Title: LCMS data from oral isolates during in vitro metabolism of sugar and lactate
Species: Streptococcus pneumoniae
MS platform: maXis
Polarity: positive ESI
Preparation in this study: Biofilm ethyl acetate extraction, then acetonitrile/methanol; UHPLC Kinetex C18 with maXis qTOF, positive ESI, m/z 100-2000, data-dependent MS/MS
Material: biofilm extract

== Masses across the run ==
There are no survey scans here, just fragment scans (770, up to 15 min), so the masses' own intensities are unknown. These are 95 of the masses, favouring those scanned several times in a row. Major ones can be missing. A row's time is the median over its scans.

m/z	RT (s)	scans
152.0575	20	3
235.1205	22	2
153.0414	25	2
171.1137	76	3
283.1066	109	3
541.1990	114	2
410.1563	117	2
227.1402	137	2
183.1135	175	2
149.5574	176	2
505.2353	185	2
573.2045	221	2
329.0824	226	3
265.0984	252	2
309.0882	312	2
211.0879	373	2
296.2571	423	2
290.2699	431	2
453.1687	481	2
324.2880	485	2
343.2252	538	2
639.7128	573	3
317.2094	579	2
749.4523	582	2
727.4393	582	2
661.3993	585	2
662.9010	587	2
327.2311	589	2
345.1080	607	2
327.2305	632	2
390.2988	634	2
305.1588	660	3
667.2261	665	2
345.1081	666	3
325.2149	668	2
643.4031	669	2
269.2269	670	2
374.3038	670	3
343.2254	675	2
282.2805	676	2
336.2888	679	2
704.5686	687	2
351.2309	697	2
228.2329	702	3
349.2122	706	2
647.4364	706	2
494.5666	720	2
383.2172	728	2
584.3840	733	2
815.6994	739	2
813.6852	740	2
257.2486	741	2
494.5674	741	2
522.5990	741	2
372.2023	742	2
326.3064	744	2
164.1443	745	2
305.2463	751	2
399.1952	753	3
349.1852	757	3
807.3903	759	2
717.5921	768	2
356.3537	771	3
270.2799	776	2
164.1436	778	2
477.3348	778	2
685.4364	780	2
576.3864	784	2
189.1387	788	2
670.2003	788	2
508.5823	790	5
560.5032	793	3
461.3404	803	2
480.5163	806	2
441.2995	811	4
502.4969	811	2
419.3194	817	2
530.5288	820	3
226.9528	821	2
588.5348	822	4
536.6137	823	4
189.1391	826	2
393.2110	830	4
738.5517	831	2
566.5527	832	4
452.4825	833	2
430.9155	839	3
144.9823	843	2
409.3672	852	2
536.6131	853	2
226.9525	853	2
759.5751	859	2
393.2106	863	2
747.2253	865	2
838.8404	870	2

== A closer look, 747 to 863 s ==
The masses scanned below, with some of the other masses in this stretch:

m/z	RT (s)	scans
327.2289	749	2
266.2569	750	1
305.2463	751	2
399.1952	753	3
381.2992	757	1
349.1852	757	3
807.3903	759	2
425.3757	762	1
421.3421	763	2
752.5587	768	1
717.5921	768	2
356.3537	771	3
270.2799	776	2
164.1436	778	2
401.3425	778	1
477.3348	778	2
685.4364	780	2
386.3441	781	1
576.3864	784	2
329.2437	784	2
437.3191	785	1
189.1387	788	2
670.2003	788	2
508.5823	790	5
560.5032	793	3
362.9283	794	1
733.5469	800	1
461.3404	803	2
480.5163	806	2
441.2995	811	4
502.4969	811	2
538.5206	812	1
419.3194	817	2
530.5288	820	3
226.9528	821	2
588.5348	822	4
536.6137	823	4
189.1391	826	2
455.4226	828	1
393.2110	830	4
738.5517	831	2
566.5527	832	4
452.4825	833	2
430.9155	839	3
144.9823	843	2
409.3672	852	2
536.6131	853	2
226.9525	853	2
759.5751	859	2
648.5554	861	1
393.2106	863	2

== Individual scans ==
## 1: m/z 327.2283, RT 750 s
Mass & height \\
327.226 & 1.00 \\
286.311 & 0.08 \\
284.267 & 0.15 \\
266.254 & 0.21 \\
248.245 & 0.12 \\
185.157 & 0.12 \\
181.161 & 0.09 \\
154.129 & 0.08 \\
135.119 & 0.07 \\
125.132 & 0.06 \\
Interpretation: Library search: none. Formula: undetermined. By mass alone: 125.132 C9H17+.

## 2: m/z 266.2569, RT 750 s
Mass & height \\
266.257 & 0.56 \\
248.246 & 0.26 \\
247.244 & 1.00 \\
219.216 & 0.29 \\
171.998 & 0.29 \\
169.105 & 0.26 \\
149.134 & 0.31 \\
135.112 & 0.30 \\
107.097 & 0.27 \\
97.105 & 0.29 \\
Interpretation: Ion formula probably C18H33O+. What was isolated is the M+1 isotope of that ion.

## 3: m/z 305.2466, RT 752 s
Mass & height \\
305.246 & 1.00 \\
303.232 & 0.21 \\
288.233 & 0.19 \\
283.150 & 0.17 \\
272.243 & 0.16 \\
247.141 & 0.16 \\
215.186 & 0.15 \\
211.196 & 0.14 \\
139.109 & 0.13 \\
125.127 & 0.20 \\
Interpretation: Ion formula C18H34NaO2+; adduct and structure open. This ion alone may not settle the call.

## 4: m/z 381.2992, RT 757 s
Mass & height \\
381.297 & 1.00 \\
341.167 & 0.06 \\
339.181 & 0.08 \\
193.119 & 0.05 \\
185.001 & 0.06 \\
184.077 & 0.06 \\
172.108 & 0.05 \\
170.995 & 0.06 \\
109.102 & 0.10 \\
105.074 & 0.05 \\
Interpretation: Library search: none. Formula: undetermined. By mass alone: 109.102 C8H13+.

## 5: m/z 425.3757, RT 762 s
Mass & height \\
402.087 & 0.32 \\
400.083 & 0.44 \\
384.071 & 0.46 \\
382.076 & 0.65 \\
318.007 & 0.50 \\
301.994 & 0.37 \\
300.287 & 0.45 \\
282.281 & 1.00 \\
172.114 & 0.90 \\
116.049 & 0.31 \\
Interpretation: Ion formula probably C25H49N2O3+. A better scan would help confirm this. Some main peaks are unassigned, so the spectrum may be mixed.

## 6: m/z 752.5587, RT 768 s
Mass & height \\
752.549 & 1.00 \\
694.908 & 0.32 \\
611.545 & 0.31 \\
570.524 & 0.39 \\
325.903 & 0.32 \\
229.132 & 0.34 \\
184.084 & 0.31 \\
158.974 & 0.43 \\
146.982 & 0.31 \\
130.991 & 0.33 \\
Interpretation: Ion formula probably C41H80NNaO7P+. This ion alone may not settle the call.

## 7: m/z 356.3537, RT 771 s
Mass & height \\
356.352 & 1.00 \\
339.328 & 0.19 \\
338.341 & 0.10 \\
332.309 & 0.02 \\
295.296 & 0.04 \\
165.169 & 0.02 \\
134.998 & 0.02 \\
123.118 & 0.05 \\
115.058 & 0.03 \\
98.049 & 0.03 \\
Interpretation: Assigned ions: 339.328 C22H43O2+, 338.341 C22H44NO+, 295.296 C20H39O+. C22H46NO2+; most likely C22H45NO2 as [M+H]+. No structure assigned.
Possible structures for C22H45NO2 [M+H]+ (probability): 20% Arachidoyl Ethanolamide, CCCCCCCCCCCCCCCCCCCC(=O)NCCO; 80% none of these

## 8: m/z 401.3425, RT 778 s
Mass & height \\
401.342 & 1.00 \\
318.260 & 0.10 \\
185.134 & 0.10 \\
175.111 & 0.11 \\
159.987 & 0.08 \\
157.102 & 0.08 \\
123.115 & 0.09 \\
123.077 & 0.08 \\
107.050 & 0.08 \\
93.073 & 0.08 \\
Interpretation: Fragments: 185.134 C14H17+, 175.111 C12H15O+, 123.115 C9H15+. Ion formula probably C27H45O2+.

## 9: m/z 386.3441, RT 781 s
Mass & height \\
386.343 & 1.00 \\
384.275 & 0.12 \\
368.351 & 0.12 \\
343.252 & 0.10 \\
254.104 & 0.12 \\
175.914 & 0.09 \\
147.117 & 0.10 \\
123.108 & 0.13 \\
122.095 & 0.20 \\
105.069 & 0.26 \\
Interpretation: Fragment formulas: 147.117 C11H15+, 122.095 C8H12N+, 105.069 C8H9+. Ion formula probably C26H44NO+.

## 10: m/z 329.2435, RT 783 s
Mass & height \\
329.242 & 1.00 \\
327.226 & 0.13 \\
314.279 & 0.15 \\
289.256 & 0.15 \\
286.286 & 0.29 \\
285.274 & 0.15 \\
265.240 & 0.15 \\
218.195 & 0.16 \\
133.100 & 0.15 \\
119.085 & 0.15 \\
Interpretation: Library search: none. Formula: undetermined.

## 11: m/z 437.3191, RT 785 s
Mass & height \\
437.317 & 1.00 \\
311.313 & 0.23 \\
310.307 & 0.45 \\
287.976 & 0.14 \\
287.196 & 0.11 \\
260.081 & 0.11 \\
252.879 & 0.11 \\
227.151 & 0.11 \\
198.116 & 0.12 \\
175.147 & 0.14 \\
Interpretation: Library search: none. Formula: undetermined.

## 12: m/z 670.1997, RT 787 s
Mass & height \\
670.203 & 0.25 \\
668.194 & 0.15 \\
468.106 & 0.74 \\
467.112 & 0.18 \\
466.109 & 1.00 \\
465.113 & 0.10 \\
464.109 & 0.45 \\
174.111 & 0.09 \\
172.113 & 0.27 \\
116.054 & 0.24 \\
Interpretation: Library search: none. Candidate ion formulas, none certain: C26H40NO17S+ 0.12.

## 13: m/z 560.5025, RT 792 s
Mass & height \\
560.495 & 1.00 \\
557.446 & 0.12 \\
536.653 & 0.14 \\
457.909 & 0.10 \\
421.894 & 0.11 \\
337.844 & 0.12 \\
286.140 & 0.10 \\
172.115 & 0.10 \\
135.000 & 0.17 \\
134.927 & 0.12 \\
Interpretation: Ion formula C34H67NNaO3+; adduct and structure open. This ion alone may not settle the call.

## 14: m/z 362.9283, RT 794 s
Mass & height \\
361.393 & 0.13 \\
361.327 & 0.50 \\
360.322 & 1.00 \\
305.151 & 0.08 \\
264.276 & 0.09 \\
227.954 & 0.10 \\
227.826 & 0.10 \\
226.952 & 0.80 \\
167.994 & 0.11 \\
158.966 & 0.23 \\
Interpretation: Likely salt cluster ion. A better scan would help confirm this.

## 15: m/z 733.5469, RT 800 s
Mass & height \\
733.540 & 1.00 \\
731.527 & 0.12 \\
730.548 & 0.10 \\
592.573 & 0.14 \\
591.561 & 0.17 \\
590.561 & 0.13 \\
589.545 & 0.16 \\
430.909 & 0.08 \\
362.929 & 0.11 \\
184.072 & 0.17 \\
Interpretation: Ion formula probably C39H78N2O8P+. This ion alone may not settle the call.

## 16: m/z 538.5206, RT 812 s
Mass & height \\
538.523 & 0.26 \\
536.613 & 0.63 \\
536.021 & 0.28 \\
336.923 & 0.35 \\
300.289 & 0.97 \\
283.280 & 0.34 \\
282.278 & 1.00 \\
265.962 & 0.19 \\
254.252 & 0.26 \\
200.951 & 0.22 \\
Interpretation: Fragments: 300.289 C18H38NO2+, 282.278 C18H36NO+. Ion formula probably C34H68NO3+. Some main peaks are unassigned, so the spectrum may be mixed.

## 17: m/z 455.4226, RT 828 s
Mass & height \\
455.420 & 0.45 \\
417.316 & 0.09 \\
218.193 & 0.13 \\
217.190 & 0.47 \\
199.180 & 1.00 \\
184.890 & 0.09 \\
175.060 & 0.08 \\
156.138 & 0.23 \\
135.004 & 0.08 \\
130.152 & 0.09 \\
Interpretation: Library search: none. Candidate ion formulas, none certain: C27H55N2O3+ 0.37.

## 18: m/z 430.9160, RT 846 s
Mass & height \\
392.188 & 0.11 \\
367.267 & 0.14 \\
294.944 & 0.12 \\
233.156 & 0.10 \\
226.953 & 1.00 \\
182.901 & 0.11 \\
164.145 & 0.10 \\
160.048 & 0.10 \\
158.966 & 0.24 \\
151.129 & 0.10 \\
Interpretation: Likely salt cluster ion. A better scan would help confirm this.

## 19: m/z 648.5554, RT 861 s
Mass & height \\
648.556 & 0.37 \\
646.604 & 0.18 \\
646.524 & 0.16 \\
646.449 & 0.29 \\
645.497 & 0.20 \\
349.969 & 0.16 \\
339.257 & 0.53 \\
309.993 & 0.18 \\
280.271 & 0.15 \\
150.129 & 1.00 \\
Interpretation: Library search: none. Formula: undetermined. By mass alone: 150.129 C10H16N+.

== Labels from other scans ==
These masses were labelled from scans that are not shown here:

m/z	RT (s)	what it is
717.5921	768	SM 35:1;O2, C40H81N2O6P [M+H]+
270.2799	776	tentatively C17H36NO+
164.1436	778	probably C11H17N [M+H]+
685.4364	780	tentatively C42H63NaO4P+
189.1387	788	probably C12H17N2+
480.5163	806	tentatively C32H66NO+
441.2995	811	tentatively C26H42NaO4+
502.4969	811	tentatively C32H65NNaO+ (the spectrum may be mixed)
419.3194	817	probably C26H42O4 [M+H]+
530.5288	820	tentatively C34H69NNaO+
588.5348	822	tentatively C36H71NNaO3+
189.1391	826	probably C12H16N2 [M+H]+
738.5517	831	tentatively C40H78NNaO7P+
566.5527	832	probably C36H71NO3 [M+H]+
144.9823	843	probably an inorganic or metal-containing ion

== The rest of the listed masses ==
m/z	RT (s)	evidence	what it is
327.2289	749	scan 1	unknown
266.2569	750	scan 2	perhaps an isotope peak of C18H33O+
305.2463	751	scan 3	probably C18H34NaO2+
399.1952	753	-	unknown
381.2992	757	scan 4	unknown
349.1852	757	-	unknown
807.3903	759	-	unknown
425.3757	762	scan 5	tentatively C25H49N2O3+ (the spectrum may be mixed)
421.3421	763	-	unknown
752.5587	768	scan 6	tentatively C41H80NNaO7P+
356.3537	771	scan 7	probably C22H45NO2 [M+H]+
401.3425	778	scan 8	tentatively C27H45O2+
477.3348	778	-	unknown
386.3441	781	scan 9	tentatively C26H44NO+
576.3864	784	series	probably an ethoxylated polymer, one of a series 44.026 Da apart in neutral mass
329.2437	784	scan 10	unknown
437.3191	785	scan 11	unknown
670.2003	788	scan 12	unknown
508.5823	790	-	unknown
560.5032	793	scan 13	probably C34H67NNaO3+
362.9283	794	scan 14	probably a salt cluster ion
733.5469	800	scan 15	tentatively C39H78N2O8P+
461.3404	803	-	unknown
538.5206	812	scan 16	tentatively C34H68NO3+ (the spectrum may be mixed)
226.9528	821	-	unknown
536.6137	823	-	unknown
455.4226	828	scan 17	unknown
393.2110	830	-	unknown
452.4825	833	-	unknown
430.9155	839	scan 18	probably a salt cluster ion
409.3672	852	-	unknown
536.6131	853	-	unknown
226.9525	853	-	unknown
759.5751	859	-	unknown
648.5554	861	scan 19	unknown
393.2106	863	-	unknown